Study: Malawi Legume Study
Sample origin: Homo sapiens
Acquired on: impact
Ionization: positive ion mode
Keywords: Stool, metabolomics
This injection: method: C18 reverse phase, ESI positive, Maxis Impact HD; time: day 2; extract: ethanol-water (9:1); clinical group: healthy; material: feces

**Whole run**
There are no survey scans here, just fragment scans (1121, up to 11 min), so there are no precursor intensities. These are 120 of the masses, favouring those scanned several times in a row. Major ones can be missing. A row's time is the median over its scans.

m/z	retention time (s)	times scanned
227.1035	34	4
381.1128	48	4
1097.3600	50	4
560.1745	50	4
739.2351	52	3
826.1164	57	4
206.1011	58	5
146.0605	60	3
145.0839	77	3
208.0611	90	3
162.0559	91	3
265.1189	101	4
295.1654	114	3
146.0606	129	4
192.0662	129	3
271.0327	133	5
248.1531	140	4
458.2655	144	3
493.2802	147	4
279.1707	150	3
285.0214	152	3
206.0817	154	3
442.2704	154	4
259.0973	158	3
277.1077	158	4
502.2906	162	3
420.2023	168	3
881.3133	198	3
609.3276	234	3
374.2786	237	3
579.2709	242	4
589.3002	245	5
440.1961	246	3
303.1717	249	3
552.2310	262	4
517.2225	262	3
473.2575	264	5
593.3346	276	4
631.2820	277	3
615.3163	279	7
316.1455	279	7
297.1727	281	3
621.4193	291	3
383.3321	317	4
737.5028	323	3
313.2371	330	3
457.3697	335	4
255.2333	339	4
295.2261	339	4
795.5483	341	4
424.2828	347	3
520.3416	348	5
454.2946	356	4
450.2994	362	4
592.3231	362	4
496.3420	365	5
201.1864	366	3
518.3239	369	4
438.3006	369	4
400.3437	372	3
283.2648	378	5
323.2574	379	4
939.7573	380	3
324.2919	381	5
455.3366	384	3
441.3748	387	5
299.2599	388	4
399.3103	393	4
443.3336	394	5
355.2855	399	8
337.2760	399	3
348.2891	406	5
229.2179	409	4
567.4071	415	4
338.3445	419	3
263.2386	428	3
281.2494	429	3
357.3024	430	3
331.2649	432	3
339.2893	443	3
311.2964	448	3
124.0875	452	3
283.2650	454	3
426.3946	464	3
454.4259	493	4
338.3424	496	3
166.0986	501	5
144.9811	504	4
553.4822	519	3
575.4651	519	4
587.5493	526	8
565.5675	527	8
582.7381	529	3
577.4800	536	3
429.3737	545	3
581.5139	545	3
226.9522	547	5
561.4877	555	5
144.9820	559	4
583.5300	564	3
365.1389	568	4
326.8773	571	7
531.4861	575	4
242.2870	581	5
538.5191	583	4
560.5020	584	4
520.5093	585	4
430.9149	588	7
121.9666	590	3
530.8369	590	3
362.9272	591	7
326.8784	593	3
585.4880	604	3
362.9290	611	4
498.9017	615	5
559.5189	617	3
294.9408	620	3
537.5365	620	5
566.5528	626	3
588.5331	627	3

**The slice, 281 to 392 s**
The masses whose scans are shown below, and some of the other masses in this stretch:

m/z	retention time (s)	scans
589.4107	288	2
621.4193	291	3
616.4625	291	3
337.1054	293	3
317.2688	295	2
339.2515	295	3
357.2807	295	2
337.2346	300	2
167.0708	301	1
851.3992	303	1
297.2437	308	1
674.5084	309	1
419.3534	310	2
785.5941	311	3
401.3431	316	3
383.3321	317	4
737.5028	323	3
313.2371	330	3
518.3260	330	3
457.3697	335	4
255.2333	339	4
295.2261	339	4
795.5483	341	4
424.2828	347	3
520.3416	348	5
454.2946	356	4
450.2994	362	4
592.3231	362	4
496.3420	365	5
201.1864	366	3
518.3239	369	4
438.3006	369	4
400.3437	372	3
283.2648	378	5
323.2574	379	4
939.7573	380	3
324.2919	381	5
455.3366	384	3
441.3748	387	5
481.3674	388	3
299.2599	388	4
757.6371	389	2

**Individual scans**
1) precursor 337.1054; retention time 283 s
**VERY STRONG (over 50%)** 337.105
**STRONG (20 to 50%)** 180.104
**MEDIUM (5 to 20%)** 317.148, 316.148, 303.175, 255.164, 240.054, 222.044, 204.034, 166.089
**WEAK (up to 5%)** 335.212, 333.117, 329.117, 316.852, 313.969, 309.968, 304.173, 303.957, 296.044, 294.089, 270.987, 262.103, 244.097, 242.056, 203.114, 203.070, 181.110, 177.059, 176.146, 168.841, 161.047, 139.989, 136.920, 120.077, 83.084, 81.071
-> Ion formula C18H18NaO5+; adduct and structure open. Another ion of the same compound would help confirm this.

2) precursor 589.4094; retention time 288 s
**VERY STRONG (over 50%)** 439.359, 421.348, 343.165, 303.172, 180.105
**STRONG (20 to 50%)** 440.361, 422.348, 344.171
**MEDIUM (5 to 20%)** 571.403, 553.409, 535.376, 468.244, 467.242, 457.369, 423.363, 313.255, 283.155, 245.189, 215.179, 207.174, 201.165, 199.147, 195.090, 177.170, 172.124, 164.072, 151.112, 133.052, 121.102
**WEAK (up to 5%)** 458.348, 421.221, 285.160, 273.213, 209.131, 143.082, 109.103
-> Best ion formula, uncertain: C35H57O7+. A better scan would help confirm this.

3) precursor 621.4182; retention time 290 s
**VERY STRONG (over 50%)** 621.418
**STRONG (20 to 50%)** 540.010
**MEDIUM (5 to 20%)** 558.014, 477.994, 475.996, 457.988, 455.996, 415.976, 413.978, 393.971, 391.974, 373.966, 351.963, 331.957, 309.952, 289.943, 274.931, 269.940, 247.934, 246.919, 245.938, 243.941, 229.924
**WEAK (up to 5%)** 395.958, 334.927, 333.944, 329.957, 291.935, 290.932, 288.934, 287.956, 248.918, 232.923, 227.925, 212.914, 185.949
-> Best ion formula, uncertain: C30H62NaO11+. Another ion of the same compound would help confirm this. Some main peaks are unassigned, so the spectrum may be mixed.

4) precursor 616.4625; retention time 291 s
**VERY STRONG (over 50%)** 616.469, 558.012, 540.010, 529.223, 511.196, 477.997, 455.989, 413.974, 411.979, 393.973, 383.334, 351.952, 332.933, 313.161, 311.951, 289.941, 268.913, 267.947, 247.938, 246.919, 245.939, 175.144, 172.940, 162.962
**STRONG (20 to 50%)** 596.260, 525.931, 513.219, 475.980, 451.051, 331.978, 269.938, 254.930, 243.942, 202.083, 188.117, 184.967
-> Best ion formula, uncertain: C30H66NO11+. A better scan would help confirm this. Some main peaks are unassigned, so the spectrum may be mixed.

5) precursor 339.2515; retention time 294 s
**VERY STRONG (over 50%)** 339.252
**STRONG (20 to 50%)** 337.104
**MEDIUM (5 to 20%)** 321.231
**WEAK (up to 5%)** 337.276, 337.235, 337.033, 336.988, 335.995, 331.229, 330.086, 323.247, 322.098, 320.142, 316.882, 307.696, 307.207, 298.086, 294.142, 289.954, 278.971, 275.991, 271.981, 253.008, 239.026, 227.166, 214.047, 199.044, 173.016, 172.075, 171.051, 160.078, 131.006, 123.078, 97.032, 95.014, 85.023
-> Best ion formula, uncertain: C18H36NaO4+. A better scan would help confirm this.

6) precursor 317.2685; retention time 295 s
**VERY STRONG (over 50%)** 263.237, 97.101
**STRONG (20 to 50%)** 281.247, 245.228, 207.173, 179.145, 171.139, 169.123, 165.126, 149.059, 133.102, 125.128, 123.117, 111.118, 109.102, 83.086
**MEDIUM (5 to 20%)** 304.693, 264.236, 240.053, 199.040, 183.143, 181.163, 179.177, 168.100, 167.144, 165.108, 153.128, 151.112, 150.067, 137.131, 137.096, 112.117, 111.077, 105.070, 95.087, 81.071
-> Best ion formula, uncertain: C18H37O4+. Estimated probability 0.53. Class: Fatty Acyls.
Fragment ions:
81.071 C6H9+
83.086 C6H11+
95.087 C7H11+
97.101 C7H13+
105.070 C8H9+
109.102 C8H13+
111.118 C8H15+
123.117 C9H15+
133.102 C10H13+
137.096 C9H13O+
151.112 C10H15O+
153.128 C10H17O+
167.144 C11H19O+
169.123 C10H17O2+
171.139 C10H19O2+ (loss of C8H18O2)
245.228 C18H29+
263.237 C18H31O+ (loss of 3 H2O)
281.247 C18H33O2+ (loss of 2 H2O)
Ranked candidates for C18H36O4 [M+H]+:
0.07 10,18-dihydroxyoctadecanoic acid, O=C(O)CCCCCCCCC(O)CCCCCCCCO
0.03 9,18-dihydroxyoctadecanoic acid, O=C(O)CCCCCCCC(O)CCCCCCCCCO
0.90 something else

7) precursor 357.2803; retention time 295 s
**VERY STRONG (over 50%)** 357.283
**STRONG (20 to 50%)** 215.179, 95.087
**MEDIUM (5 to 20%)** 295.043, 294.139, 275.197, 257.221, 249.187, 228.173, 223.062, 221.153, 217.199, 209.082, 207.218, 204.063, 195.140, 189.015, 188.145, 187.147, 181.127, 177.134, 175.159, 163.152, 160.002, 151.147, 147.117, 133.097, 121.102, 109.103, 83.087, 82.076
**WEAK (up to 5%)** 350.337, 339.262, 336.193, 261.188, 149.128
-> Best ion formula, uncertain: C24H37O2+.

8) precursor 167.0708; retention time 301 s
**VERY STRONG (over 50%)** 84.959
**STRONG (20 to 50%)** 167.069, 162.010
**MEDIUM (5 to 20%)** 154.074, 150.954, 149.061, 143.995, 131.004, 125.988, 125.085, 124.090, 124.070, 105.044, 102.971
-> Best ion formula, uncertain: C9H11O3+. Some main peaks are unassigned, so the spectrum may be mixed.

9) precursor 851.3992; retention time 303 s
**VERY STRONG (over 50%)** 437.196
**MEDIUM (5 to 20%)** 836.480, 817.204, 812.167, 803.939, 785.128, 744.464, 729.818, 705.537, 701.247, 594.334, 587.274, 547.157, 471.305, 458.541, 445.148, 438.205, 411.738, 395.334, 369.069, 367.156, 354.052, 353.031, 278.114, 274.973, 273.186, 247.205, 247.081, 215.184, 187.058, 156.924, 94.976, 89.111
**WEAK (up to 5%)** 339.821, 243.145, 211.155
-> Best ion formula, uncertain: C48H60NaO12+. A better scan would help confirm this. Estimated probability 0.77.
Fragment ions:
187.058 C6H12NaO5+
547.157 C28H28NaO10+

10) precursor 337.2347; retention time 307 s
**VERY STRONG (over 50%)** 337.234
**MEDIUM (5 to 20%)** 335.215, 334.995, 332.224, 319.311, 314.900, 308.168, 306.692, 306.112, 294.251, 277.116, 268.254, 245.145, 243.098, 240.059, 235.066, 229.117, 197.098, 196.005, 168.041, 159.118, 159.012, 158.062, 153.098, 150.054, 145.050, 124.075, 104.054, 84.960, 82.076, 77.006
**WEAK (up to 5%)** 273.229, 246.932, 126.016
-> Best ion formula, uncertain: C18H34NaO4+. Another ion of the same compound would help confirm this.

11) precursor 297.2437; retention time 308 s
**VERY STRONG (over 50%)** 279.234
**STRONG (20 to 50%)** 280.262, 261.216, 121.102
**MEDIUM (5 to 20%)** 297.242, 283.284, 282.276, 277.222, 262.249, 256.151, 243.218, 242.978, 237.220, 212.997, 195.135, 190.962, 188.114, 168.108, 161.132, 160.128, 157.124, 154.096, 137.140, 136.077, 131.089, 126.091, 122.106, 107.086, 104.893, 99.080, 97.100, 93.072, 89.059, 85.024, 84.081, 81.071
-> Ion formula C18H33O3+; adduct and structure open. Estimated probability 0.91.
Fragment ions:
81.071 C6H9+
97.100 C7H13+
99.080 C6H11O+ (loss of C12H22O2)
107.086 C8H11+ (loss of C10H22O3)
121.102 C9H13+ (loss of C9H20O3)
157.124 C9H17O2+ (loss of C9H16O)
161.132 C12H17+
279.234 C18H31O2+ (loss of H2O)
297.242 C18H33O3+ (precursor)

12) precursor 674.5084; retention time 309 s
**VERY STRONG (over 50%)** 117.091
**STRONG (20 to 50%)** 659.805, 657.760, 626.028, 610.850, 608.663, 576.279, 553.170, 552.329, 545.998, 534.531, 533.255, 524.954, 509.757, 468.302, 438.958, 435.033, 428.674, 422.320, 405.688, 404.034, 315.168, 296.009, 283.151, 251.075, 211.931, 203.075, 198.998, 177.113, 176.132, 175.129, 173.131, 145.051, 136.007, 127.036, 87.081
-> Best ion formula, uncertain: C33H72NO12+. A better scan would help confirm this. Some main peaks are unassigned, so the spectrum may be mixed.

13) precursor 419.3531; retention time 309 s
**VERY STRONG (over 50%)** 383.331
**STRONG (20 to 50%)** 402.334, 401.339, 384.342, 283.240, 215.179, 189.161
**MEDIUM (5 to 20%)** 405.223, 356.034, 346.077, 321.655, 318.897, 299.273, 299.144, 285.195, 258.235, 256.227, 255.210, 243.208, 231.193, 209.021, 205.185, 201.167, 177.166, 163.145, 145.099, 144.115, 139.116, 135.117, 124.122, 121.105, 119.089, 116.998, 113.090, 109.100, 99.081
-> Ion formula C27H47O3+; adduct and structure open.

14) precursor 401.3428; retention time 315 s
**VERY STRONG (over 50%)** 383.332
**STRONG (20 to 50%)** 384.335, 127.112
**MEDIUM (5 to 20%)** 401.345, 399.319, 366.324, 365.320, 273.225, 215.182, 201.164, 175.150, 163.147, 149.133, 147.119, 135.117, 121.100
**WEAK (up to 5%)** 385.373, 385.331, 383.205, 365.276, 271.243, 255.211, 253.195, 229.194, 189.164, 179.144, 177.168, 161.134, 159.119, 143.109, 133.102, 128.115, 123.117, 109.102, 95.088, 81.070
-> Tentatively 24-oxocholesterol (LMST01010133), CC(C)C(=O)CCC(C)C1CCC2C3CC=C4CC(O)CCC4(C)C3CCC12C or a related isomer (C27H44O2, [M+H]+). Estimated probability 0.56. Class: Steroids and steroid derivatives.
Fragment ions:
81.070 C6H9+
127.112 C8H15O+
133.102 C10H13+
135.117 C10H15+
147.119 C11H15+
149.133 C11H17+
159.119 C12H15+
161.134 C12H17+
175.150 C13H19+
189.164 C14H21+
201.164 C15H21+
215.182 C16H23+ (loss of C11H22O2)
273.225 C19H29O+ (loss of C8H16O)
365.320 C27H41+ (loss of 2 H2O)
383.332 C27H43O+ (loss of H2O)
401.345 C27H45O2+ (precursor)
Ranked candidates for C27H44O2 [M+H]+:
0.26 24-oxocholesterol (LMST01010133), CC(C)C(=O)CCC(C)C1CCC2C3CC=C4CC(O)CCC4(C)C3CCC12C
0.74 something else

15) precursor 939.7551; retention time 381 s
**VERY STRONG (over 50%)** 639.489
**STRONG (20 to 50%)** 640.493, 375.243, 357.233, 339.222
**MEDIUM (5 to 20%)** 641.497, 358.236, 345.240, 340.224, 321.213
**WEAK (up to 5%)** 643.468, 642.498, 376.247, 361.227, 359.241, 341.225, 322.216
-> Best ion formula, uncertain: C60H100NaO6+. Another ion of the same compound would help confirm this. Some main peaks are unassigned, so the spectrum may be mixed.

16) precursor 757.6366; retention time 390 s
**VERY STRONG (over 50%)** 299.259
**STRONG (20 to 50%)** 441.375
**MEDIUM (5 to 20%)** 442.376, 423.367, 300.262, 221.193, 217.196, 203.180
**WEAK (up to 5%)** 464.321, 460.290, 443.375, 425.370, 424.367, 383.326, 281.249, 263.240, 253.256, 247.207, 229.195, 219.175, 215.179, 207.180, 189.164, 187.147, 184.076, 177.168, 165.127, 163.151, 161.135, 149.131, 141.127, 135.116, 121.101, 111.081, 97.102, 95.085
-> Best ion formula, uncertain: C48H85O6+. Estimated probability 0.59.
Fragment ions:
189.164 C14H21+
203.180 C15H23+
217.196 C16H25+
221.193 C15H25O+
281.249 C18H33O2+
299.259 C18H35O3+
423.367 C30H47O+
441.375 C30H49O2+

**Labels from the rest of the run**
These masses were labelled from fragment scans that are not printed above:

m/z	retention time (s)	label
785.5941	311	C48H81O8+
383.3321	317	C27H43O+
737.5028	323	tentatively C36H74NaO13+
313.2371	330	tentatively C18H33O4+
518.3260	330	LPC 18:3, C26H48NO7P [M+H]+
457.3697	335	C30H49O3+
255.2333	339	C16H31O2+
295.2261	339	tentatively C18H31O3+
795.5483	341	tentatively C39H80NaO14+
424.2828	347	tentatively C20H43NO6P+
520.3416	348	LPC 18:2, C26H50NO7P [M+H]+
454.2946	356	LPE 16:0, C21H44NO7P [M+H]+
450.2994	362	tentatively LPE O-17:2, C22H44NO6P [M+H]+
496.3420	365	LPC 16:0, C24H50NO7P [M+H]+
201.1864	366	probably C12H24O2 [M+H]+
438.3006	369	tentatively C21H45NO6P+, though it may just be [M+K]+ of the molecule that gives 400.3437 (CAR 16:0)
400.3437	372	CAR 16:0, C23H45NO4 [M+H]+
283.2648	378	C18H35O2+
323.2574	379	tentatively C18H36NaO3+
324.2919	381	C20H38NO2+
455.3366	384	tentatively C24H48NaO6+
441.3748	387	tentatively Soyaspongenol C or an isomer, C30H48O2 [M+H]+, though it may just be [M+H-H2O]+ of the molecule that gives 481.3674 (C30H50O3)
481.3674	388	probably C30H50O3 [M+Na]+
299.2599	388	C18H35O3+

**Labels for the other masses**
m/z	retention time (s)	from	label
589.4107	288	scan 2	tentatively C35H57O7+
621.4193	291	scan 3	tentatively C30H62NaO11+ (the spectrum may be mixed)
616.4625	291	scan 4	tentatively C30H66NO11+ (the spectrum may be mixed)
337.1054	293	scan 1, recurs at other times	probably C18H18NaO5+ (perhaps background, or a peak's tail)
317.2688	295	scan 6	tentatively C18H37O4+
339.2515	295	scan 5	tentatively C18H36NaO4+
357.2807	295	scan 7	tentatively C24H37O2+
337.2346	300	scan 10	tentatively C18H34NaO4+
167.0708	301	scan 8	tentatively C9H11O3+ (the spectrum may be mixed)
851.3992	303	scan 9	tentatively C48H60NaO12+
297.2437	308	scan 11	C18H33O3+
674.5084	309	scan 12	tentatively C33H72NO12+ (the spectrum may be mixed)
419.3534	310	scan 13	probably C27H47O3+
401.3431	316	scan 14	tentatively 24-oxocholesterol (LMST01010133) or an isomer, C27H44O2 [M+H]+
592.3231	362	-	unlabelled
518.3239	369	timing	probably [M+Na]+ of the molecule that gives 496.3420 (LPC 16:0)
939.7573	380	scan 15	tentatively C60H100NaO6+ (the spectrum may be mixed)
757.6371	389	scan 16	tentatively C48H85O6+

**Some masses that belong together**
- At 365 s, 2 masses probably come from one molecule, LPC 16:0 (C24H50NO7P): 496.3420 [M+H]+ and 518.3239 [M+Na]+.